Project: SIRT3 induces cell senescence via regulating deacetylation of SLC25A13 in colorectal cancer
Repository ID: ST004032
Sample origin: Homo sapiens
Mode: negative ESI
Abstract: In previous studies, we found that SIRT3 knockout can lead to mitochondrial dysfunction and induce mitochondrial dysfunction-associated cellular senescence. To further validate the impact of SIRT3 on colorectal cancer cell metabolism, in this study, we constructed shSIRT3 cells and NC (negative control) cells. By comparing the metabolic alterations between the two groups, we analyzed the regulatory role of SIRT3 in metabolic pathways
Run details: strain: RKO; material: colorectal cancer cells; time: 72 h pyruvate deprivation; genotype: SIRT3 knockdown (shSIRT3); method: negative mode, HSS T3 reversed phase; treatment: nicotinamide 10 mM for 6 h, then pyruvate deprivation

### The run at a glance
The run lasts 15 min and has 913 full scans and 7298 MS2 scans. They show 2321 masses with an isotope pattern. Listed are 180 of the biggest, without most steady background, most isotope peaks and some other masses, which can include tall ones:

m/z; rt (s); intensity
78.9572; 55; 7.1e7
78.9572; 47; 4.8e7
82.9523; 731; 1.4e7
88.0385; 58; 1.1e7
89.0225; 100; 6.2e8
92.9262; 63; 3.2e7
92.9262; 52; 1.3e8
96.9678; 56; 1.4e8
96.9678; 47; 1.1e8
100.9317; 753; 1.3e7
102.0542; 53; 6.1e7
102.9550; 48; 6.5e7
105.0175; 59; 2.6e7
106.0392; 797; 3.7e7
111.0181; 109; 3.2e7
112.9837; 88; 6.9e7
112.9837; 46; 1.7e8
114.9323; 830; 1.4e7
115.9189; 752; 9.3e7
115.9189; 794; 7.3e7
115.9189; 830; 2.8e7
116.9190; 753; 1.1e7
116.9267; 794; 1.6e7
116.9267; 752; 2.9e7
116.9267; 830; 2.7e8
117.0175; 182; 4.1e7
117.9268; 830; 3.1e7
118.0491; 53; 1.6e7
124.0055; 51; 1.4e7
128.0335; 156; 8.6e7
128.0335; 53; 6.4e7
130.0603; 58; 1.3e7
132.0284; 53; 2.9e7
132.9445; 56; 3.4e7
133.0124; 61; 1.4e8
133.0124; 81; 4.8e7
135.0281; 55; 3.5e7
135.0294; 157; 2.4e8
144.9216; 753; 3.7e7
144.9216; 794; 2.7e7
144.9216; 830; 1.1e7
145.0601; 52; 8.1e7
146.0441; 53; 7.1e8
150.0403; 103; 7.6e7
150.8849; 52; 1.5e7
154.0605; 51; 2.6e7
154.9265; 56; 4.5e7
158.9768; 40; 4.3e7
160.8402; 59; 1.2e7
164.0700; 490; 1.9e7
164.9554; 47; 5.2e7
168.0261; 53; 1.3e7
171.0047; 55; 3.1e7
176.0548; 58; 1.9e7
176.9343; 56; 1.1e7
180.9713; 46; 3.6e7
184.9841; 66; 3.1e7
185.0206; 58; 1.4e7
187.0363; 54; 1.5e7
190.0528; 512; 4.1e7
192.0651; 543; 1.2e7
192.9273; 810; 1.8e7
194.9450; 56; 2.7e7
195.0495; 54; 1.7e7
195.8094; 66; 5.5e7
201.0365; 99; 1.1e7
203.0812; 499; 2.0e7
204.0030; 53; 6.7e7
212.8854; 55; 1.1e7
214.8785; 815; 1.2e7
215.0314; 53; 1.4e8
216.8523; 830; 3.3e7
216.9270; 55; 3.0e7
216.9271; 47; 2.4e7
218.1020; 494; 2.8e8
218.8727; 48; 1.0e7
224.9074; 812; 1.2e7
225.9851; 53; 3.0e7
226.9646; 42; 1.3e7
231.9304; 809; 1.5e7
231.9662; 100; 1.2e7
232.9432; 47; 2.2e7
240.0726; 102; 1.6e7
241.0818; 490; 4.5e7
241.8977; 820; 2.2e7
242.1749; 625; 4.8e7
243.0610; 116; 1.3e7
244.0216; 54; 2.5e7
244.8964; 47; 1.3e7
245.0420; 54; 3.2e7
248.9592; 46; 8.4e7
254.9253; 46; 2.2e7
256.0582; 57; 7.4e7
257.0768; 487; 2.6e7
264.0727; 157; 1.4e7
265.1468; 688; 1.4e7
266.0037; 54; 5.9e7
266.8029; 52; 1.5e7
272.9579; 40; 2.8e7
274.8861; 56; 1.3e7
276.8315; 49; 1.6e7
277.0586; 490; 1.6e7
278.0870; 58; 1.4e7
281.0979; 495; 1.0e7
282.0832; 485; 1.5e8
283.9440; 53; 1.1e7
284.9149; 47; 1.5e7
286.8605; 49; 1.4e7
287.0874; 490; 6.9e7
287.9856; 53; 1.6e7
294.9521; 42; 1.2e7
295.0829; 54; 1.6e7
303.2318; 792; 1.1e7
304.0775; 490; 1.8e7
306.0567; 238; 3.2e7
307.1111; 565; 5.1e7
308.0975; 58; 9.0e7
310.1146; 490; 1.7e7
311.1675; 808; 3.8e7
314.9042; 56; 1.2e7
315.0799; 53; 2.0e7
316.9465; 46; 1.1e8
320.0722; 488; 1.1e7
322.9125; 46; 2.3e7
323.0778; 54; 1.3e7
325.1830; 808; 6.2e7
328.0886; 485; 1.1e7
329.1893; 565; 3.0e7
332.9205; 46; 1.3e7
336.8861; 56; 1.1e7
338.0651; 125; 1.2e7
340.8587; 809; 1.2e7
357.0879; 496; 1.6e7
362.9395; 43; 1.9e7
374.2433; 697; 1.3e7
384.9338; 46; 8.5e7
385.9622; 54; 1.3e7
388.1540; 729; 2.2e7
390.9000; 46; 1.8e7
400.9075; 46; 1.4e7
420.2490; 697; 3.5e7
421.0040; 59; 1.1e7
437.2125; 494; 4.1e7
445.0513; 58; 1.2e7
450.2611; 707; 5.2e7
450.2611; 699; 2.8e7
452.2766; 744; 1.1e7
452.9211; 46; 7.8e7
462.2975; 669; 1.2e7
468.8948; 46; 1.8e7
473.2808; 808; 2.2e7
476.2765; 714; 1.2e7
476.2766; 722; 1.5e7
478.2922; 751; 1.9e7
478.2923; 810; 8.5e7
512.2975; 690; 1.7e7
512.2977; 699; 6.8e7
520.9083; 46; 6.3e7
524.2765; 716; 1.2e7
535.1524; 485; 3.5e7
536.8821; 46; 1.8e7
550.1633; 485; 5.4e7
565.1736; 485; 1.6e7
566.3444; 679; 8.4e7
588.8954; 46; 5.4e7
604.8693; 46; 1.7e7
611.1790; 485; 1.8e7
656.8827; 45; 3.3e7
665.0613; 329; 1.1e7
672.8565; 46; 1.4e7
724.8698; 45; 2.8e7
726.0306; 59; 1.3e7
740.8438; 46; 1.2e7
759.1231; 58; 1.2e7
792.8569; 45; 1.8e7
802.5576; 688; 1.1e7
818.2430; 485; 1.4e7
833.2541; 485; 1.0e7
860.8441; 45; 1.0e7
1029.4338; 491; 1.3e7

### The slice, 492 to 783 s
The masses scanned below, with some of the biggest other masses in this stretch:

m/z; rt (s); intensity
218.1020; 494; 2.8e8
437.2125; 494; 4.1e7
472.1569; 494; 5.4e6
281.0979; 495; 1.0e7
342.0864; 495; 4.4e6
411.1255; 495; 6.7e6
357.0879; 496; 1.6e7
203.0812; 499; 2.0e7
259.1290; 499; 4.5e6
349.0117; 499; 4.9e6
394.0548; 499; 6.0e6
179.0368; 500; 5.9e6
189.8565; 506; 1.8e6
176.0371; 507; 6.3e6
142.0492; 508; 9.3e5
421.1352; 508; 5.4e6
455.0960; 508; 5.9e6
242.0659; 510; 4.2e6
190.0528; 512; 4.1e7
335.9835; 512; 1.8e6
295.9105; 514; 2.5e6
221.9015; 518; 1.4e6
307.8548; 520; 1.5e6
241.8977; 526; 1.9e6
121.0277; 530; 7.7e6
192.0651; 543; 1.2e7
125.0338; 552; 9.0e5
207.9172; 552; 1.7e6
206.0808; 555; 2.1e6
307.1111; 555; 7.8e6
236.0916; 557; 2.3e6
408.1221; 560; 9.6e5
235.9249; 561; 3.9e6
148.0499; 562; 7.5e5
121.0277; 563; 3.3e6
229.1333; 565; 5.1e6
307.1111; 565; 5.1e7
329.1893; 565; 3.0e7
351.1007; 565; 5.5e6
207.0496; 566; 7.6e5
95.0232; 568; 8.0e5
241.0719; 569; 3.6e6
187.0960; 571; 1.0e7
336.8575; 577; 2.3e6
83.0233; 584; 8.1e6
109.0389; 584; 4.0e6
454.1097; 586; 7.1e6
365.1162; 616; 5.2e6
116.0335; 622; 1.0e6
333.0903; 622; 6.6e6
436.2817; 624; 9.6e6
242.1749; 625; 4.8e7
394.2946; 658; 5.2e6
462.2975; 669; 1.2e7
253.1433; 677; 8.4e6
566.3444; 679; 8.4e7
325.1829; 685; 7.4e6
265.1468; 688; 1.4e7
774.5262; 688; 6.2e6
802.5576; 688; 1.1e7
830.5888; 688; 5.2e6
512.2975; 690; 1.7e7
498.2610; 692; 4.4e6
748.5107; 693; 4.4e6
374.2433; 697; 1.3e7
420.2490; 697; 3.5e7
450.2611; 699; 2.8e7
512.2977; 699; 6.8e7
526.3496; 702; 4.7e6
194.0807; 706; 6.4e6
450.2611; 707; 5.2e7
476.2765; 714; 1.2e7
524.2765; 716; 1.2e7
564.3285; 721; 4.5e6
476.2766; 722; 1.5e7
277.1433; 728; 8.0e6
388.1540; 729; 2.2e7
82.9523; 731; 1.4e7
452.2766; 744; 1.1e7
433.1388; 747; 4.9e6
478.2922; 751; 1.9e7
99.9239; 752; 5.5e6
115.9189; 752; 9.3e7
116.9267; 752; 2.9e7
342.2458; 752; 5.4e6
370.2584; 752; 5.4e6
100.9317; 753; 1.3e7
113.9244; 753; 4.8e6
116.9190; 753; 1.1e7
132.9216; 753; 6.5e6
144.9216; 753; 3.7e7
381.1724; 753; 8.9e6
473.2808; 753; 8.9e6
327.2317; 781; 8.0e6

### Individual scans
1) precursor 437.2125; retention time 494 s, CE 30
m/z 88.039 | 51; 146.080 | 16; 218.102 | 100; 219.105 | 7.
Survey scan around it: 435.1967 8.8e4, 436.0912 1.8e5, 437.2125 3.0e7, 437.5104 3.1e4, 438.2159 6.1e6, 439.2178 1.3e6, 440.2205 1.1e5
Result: Ion formula C18H33N2O10-; adduct and structure open. Confidence 1.00. Class: Organooxygen compounds.
Peaks:
- 146.080 C6H12NO3-
- 218.102 C9H16NO5-

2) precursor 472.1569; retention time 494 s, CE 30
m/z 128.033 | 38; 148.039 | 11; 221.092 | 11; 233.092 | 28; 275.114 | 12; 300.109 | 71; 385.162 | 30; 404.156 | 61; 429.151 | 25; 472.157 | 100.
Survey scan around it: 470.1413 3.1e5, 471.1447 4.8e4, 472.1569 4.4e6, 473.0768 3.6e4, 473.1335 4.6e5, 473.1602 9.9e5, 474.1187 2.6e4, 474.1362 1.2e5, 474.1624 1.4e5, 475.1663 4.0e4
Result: Likely formula C20H23N7O7 ([M-H]-, ion C20H22N7O7-). Confidence 0.99. Class: Carboxylic acids and derivatives.
Possible structures for C20H23N7O7 [M-H]- (probability):
- N=c1nc(O)c2c([nH]1)N=CC(CNc1ccc(C(=O)NC(CCC(=O)O)C(=O)O)cc1)N2CO 0.14
- CN1C(=O)c2nc(N)nc(=O)n2CC1CNc1ccc(C(=O)NC(CCC(=O)O)C(=O)O)cc1 0.07
- Nc1nc(O)c2c(n1)NC(CNc1ccc(C(=O)NC(CCC(=O)O)C(=O)O)cc1)CN2C=O 0.04
- something else 0.75
Peaks:
- 148.039 C6H4N4O-•
- 221.092 C11H13N2O3-
- 233.092 C12H13N2O3-
- 275.114 C13H15N4O3-
- 300.109 C14H14N5O3-
- 385.162 C18H21N6O4- loss of C2HNO3
- 404.156 C18H22N5O6- loss of C2N2O
- 429.151 C19H21N6O6- loss of HNCO
- 472.157 C20H22N7O7- precursor

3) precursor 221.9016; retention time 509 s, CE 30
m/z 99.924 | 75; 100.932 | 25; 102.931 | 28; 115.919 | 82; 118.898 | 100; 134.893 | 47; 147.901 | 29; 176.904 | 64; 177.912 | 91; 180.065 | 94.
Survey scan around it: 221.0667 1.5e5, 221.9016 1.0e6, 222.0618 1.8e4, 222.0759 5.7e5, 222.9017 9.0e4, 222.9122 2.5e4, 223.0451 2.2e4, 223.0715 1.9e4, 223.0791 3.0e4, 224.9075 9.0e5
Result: Reads as inorganic or metal-containing ion. Confidence 0.80.

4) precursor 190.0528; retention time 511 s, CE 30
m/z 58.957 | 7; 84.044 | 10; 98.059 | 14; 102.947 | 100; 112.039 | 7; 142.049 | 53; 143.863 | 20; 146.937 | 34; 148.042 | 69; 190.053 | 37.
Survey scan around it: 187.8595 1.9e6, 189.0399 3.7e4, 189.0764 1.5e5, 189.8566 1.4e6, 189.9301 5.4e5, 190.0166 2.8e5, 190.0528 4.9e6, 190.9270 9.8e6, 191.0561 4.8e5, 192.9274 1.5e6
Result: Tentative composition C7H12NO3S-. A better scan would help confirm this. Some main peaks are unassigned, so the spectrum may be mixed.

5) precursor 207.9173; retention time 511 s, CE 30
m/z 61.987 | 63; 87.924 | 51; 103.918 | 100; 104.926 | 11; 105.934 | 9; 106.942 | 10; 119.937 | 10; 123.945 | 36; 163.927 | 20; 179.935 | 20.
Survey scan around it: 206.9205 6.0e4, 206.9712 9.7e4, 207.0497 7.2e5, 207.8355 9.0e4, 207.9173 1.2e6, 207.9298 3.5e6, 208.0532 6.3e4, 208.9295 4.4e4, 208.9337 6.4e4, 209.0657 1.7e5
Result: Reads as inorganic or metal-containing ion. Confidence 0.80. The spectrum may be mixed.

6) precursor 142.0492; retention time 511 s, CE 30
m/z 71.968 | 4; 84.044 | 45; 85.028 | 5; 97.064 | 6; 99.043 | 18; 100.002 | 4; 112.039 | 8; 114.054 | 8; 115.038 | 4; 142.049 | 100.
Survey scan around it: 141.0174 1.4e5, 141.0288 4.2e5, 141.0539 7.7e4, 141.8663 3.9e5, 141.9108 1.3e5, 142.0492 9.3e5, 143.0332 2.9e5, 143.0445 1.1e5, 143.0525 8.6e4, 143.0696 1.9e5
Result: Losses from the precursor: CO to 114.054, CH2O to 112.039, HNCO to 99.043.

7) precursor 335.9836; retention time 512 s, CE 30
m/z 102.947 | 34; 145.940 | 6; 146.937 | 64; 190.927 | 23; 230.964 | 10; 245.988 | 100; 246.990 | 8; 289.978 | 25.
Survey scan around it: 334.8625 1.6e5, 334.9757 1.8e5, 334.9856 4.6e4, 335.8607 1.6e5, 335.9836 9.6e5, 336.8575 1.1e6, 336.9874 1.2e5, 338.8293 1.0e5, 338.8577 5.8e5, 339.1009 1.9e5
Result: Reads as inorganic or metal-containing ion. Confidence 0.80.

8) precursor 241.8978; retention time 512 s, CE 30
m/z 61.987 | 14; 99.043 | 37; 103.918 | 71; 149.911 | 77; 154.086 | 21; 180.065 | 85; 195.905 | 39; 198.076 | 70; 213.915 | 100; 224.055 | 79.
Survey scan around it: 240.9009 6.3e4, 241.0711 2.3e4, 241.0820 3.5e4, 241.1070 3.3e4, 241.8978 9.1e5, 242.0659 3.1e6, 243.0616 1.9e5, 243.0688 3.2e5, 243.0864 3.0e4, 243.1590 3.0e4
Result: Reads as inorganic or metal-containing ion. A better scan would help confirm this. Confidence 0.78. The spectrum may be mixed.

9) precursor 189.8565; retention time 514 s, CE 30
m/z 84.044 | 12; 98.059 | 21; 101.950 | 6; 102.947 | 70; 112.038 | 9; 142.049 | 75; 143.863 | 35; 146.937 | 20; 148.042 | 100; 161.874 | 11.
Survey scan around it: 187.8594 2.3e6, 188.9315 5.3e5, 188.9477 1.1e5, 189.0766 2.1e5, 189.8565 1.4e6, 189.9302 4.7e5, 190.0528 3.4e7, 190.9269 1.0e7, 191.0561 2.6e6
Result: Reads as inorganic or metal-containing ion. A better scan would help confirm this. Confidence 0.78. The spectrum may be mixed.

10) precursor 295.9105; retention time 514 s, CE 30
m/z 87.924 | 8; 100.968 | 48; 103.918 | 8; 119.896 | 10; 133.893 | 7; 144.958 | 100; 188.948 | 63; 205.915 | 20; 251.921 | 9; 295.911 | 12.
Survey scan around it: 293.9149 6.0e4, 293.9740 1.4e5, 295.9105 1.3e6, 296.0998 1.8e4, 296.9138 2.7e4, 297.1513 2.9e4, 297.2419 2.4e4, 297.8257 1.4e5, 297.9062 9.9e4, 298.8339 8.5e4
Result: Reads as inorganic or metal-containing ion. Confidence 0.80.

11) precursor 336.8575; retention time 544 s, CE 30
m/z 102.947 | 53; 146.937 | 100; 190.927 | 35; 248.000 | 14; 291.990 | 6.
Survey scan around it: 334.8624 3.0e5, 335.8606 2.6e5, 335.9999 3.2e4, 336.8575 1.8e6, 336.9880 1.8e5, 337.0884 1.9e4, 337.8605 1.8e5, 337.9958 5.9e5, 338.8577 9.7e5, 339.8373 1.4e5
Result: Reads as inorganic or metal-containing ion. Confidence 0.80.

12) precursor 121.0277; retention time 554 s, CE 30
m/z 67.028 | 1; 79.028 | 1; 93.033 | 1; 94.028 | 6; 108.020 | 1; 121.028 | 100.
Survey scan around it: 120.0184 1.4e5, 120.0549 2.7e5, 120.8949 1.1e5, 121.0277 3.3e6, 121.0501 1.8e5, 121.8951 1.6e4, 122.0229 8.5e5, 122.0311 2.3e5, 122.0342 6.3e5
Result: Losses from the precursor: CO to 93.033.

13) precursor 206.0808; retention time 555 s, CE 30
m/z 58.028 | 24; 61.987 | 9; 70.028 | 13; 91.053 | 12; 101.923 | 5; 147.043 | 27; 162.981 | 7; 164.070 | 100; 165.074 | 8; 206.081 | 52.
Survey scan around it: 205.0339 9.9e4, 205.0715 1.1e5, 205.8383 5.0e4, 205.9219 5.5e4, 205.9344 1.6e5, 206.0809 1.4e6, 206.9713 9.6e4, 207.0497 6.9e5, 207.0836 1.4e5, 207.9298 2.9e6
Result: Ion formula C11H12NO3-; adduct and structure open. A better scan would help confirm this. Confidence 0.93.
Peaks:
- 147.043 C9H7O2- loss of C2H5NO
- 164.070 C9H10NO2- loss of C2H2O
- 206.081 C11H12NO3- precursor

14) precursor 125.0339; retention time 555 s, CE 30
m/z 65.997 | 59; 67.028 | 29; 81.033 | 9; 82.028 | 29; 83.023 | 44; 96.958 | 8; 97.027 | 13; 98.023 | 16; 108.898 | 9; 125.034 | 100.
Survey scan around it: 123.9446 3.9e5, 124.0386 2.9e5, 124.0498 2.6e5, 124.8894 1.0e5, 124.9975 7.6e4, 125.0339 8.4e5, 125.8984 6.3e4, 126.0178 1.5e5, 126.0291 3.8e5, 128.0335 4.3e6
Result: Losses from the precursor: HCN to 98.023, C2H2O to 83.023, HNCO to 82.028.

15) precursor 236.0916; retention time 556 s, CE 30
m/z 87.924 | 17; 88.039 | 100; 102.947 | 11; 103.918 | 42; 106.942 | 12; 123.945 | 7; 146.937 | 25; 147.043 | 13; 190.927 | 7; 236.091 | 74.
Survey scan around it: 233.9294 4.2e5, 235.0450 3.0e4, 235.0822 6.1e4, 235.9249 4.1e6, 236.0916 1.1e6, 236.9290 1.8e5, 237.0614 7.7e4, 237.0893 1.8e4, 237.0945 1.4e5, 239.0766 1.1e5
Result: Tentative composition C12H14NO4-. Some main peaks are unassigned, so the spectrum may be mixed. The spectrum may be mixed.

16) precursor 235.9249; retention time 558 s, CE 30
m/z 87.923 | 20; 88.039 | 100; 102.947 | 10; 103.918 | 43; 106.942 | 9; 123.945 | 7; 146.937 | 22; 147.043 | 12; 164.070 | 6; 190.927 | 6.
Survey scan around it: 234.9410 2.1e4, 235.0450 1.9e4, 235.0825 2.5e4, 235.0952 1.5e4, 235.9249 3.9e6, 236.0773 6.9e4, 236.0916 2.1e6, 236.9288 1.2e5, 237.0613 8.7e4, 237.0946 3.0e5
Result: Reads as inorganic or metal-containing ion. A better scan would help confirm this. Confidence 0.78.

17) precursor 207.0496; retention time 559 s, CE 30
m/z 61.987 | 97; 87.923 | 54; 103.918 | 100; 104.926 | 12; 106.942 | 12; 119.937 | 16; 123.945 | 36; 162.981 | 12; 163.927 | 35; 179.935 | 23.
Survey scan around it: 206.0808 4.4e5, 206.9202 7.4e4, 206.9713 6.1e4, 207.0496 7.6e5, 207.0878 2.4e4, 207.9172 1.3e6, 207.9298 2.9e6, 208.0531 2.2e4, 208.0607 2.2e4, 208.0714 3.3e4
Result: Reads as inorganic or metal-containing ion. Confidence 0.80.

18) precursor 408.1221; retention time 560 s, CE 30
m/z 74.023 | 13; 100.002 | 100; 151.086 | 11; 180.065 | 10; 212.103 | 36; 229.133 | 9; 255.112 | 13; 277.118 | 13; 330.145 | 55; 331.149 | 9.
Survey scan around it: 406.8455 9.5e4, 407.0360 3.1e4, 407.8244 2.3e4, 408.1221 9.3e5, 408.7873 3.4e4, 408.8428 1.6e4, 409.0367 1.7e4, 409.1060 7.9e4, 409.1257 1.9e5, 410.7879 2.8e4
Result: Likely formula C18H23N3O6S ([M-H]-, ion C18H22N3O6S-). Confidence 0.96. Class: Carboxylic acids and derivatives.
Possible structures for C18H23N3O6S [M-H]- (probability):
- CC1(C)SC(C(NC(=O)Cc2ccccc2)C(=O)NCC(=O)O)NC1C(=O)O (in silico) 0.11
- CC1(C)SC(C(NC(=O)Cc2ccccc2)C(=O)O)NC1C(=O)NCC(=O)O (in silico) 0.09
- something else 0.80
Peaks:
- 151.086 C8H11N2O-
- 180.065 C9H10NO3-
- 212.103 C9H14N3O3-
- 229.133 C14H17N2O-
- 255.112 C15H15N2O2-
- 277.118 C14H17N2O4-
- 330.145 C17H20N3O4- loss of CH2O2S

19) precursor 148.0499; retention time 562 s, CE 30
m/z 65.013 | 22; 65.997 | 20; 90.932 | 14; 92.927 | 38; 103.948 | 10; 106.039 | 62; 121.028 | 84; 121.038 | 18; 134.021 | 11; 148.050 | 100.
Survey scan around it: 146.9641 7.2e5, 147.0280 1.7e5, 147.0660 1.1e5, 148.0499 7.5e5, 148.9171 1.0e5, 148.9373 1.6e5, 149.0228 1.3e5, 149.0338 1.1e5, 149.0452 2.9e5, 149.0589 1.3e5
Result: Losses from the precursor: HCN to 121.038, C2H2O to 106.039.

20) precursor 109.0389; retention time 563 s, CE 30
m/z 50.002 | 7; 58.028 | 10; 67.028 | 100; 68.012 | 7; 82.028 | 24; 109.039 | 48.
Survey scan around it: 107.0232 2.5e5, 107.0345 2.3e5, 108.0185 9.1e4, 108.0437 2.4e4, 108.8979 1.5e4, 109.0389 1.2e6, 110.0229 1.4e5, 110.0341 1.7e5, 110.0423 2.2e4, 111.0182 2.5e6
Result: Losses from the precursor: HCN to 82.028, C2H2O to 67.028.

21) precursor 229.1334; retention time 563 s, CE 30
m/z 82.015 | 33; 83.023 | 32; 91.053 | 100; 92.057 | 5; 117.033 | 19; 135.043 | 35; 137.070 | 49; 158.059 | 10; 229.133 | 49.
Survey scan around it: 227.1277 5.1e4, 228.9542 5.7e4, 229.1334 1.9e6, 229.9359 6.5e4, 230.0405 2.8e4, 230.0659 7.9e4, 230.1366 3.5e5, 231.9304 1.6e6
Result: Ion formula C14H17N2O-; adduct and structure open. A better scan would help confirm this. Some main peaks are unassigned, so the spectrum may be mixed.

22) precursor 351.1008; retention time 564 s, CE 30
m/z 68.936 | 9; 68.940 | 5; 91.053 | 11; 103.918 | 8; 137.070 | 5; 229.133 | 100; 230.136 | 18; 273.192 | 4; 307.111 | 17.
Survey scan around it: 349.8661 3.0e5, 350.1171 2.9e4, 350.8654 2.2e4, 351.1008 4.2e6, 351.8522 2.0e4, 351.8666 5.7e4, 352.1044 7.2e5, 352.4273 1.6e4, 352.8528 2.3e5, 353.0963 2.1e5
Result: [M-H]- of C16H20N2O5S; best candidate, uncertain: Benzylpenicilloic acid, CC1(C)SC(C(NC(=O)Cc2ccccc2)C(=O)O)NC1C(=O)O. Confidence 0.68. Class: Carboxylic acids and derivatives.
Possible structures for C16H20N2O5S [M-H]- (probability):
- Benzylpenicilloic acid, CC1(C)SC(C(NC(=O)Cc2ccccc2)C(=O)O)NC1C(=O)O 0.68
- CC1(C)C(C(=O)O)N2C(=O)C(NC(=O)Cc3ccccc3)C2[SH]1O 0.08
- something else 0.24
Peaks:
- 229.133 C14H17N2O-
- 307.111 C15H19N2O3S- loss of CO2

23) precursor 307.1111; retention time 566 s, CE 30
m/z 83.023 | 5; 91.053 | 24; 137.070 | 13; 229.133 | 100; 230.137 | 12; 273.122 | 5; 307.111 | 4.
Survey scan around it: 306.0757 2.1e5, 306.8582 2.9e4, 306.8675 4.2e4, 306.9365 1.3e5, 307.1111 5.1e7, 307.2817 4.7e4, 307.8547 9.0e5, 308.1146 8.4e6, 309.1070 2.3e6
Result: [M-H]- of C15H20N2O3S, probably benzylpenilloic acid, CC1(C)SC(CNC(=O)Cc2ccccc2)NC1C(=O)O. A better scan would help confirm this. Confidence 0.73.
Possible structures for C15H20N2O3S [M-H]- (probability):
- benzylpenilloic acid, CC1(C)SC(CNC(=O)Cc2ccccc2)NC1C(=O)O 0.73
- something else 0.27
Peaks:
- 229.133 C14H17N2O- loss of CH2O2S
- 273.122 C15H17N2O3- loss of H2S
- 307.111 C15H19N2O3S- precursor

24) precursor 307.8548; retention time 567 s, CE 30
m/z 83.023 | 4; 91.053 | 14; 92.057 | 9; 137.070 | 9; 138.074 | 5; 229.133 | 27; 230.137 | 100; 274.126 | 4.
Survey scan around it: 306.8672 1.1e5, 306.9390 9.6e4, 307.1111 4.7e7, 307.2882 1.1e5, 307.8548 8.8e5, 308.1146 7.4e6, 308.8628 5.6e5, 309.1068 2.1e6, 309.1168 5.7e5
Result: Reads as inorganic or metal-containing ion. A better scan would help confirm this. Confidence 0.78. The spectrum may be mixed.

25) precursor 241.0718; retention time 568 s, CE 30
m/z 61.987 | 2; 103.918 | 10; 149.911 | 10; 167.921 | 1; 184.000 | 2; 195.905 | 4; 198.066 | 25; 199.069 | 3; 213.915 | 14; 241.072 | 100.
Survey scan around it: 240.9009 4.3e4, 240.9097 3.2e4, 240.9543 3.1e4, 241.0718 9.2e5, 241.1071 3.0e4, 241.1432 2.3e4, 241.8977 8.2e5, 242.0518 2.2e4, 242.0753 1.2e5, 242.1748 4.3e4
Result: [M-H]- of C12H10N4O2; best candidate, uncertain: lumichrome, Cc1cc2nc3[nH]c(=O)[nH]c(=O)c3nc2cc1C.

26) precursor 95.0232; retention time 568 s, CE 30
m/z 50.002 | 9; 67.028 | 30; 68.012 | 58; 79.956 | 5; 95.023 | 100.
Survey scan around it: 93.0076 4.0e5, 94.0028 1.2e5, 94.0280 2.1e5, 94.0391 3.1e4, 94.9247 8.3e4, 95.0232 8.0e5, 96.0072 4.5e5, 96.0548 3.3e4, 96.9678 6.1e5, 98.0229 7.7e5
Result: Losses from the precursor: HCN to 68.012, CO to 67.028, CH3NO to 50.002.

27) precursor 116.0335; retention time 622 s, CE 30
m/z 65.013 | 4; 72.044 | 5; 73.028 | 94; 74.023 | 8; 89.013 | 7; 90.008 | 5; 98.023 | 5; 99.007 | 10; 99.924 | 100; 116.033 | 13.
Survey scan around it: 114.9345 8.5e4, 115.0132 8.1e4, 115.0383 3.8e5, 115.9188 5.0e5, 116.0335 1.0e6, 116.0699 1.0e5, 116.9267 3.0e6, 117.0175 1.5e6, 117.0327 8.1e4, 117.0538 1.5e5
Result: Losses from the precursor: NH3 to 99.007, HNCO to 73.028.

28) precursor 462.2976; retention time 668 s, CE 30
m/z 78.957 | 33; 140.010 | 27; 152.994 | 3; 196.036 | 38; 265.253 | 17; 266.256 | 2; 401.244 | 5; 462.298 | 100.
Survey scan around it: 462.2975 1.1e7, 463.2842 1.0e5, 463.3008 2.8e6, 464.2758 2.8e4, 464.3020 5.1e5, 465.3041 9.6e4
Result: Ion formula C23H45NO6P-; adduct and structure open.

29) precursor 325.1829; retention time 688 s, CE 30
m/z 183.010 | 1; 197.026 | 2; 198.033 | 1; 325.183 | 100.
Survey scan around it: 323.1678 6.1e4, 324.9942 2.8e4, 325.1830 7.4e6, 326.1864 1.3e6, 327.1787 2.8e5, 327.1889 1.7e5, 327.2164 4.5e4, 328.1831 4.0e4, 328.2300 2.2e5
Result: Likely formula C18H30O3S ([M-H]-, ion C18H29O3S-). Confidence 0.92. Class: Benzene and substituted derivatives. A better scan would help confirm this.
Peaks:
- 183.010 C8H7O3S-
- 197.026 C9H9O3S-
- 325.183 C18H29O3S- precursor

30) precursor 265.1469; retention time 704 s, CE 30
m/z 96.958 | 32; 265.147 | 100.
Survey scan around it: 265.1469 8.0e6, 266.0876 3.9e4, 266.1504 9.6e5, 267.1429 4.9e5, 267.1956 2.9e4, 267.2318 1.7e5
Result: Likely Dodecyl sulfate, CCCCCCCCCCCCOS(=O)(=O)O or a close isomer (C12H26O4S, [M-H]-).

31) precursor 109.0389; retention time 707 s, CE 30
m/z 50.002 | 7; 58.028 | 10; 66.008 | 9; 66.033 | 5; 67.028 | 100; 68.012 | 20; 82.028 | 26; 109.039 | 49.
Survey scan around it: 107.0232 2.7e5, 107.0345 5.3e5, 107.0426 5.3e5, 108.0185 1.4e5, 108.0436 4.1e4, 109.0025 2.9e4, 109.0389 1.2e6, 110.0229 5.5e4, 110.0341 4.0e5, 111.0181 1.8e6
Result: Losses from the precursor: HCN to 82.028, C2H2O to 67.028.

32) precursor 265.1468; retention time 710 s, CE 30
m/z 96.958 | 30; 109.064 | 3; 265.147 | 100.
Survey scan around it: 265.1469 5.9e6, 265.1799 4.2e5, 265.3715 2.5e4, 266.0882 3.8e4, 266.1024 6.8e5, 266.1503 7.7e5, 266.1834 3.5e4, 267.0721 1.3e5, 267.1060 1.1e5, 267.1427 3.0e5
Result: Likely formula C12H26O4S ([M-H]-, ion C12H25O4S-).

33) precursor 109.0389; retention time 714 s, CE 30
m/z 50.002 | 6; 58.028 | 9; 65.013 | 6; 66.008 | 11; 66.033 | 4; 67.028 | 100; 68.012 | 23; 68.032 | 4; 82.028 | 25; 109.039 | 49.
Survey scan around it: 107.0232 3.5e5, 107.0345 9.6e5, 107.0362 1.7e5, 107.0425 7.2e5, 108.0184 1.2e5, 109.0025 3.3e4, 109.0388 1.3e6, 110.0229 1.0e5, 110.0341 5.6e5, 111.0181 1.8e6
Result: Losses from the precursor: HCN to 82.028, C2H2O to 67.028.

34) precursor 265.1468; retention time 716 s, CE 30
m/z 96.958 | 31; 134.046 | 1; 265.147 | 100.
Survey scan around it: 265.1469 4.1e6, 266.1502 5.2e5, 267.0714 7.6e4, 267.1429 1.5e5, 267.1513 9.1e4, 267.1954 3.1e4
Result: Likely Dodecyl sulfate, CCCCCCCCCCCCOS(=O)(=O)O or a close isomer (C12H26O4S, [M-H]-).

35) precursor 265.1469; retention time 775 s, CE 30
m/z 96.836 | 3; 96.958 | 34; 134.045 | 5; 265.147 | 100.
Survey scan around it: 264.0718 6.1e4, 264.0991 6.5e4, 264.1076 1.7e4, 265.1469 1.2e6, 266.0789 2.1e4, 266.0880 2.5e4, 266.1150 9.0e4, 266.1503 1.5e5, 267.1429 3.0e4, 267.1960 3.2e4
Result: Likely Dodecyl sulfate, CCCCCCCCCCCCOS(=O)(=O)O or a close isomer (C12H26O4S, [M-H]-).

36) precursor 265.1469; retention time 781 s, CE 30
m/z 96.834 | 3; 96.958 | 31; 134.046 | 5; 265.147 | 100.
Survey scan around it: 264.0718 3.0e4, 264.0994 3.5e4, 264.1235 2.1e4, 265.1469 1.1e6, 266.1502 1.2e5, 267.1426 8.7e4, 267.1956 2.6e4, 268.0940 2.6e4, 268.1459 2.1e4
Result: Likely Dodecyl sulfate, CCCCCCCCCCCCOS(=O)(=O)O or a close isomer (C12H26O4S, [M-H]-).

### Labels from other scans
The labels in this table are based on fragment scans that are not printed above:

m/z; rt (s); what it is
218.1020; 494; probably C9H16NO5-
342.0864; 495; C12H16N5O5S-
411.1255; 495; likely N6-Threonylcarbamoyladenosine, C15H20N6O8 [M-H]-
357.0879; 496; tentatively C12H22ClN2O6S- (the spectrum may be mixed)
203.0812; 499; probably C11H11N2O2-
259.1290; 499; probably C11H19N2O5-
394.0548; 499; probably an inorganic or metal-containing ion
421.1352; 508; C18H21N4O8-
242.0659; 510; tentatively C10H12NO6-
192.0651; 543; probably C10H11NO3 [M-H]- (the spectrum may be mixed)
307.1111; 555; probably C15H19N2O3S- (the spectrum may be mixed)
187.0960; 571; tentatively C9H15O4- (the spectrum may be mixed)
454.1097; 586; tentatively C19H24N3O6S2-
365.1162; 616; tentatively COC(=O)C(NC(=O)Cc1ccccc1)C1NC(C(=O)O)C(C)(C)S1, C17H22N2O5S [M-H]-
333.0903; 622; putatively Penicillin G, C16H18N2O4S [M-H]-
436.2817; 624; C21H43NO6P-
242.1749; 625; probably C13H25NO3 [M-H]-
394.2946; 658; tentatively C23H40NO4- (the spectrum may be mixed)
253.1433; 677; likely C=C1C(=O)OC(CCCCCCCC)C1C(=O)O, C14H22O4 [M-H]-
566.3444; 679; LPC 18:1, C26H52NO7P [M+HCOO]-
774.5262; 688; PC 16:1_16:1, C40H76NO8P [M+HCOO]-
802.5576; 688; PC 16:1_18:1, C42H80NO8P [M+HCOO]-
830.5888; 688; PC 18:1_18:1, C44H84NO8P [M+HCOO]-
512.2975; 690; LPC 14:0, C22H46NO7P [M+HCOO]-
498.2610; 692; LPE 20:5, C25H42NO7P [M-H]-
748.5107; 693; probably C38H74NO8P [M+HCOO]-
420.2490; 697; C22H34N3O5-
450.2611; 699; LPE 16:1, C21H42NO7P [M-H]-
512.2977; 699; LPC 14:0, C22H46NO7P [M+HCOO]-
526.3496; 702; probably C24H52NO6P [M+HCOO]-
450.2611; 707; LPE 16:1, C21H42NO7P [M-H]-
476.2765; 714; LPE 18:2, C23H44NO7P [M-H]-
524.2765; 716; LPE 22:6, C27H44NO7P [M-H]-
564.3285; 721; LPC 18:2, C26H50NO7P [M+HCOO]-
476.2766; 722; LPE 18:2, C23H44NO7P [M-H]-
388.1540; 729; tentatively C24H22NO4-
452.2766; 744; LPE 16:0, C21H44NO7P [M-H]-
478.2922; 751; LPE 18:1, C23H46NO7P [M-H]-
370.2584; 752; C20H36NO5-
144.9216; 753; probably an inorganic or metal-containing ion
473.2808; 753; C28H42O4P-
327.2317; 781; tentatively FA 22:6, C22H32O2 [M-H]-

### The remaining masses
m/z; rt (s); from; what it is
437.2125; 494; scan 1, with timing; probably [2M-H]- of the molecule that gives 218.1020 (C9H17NO5)
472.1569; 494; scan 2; probably C20H23N7O7 [M-H]-
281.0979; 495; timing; probably [M+NO3]- of the molecule that gives 218.1020 (C9H17NO5)
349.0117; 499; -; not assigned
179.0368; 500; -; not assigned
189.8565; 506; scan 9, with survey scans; probably an isotope peak of 187.8595
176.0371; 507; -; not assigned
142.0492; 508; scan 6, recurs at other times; not assigned (perhaps background, or a peak's tail)
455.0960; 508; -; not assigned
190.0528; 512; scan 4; tentatively C7H12NO3S- (the spectrum may be mixed)
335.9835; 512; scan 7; probably an inorganic or metal-containing ion
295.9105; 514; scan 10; probably an inorganic or metal-containing ion
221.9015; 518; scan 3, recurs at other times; probably an inorganic or metal-containing ion (perhaps background, or a peak's tail)
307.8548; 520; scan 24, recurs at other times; probably an inorganic or metal-containing ion (perhaps background, or a peak's tail)
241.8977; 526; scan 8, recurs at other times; probably an inorganic or metal-containing ion (perhaps background, or a peak's tail)
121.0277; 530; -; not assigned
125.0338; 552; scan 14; not assigned
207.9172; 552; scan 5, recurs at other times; probably an inorganic or metal-containing ion (perhaps background, or a peak's tail)
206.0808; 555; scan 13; probably C11H12NO3-
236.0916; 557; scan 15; tentatively C12H14NO4- (the spectrum may be mixed)
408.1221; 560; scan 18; probably C18H23N3O6S [M-H]-
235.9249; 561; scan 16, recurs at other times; probably an inorganic or metal-containing ion (perhaps background, or a peak's tail)
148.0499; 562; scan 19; not assigned
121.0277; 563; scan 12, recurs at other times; not assigned (perhaps background, or a peak's tail)
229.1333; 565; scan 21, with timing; C14H17N2O-, probably an in-source fragment of the molecule that gives 307.1111 (likely benzylpenilloic acid)
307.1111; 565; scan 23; likely benzylpenilloic acid, C15H20N2O3S [M-H]-
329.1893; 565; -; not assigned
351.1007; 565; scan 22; tentatively Benzylpenicilloic acid, C16H20N2O5S [M-H]-
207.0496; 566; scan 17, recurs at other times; probably an inorganic or metal-containing ion (perhaps background, or a peak's tail)
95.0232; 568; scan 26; not assigned
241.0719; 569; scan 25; tentatively lumichrome, C12H10N4O2 [M-H]-
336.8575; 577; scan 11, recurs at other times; probably an inorganic or metal-containing ion (perhaps background, or a peak's tail)
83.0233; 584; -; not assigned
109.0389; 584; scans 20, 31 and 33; not assigned
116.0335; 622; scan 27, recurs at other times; not assigned (perhaps background, or a peak's tail)
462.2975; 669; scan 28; probably C23H45NO6P-
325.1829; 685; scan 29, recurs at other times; probably C18H30O3S [M-H]- (perhaps background, or a peak's tail)
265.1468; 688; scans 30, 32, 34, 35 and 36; likely Dodecyl sulfate or an isomer, C12H26O4S [M-H]-, usually a lab contaminant
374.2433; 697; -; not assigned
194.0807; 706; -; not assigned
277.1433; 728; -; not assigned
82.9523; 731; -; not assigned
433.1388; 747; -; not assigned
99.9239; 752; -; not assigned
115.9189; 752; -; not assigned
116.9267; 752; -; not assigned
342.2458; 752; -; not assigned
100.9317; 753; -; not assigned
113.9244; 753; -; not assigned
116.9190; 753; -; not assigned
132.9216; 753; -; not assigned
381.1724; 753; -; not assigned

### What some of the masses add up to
- At 494 s, 3 masses probably come from one molecule, C9H17NO5: 218.1020 [M-H]-, 281.0979 [M+NO3]- and 437.2125 [2M-H]-.
- At 565 s, 2 masses probably come from one molecule, likely benzylpenilloic acid (C15H20N2O3S): 307.1111 [M-H]- and 229.1333 fragment.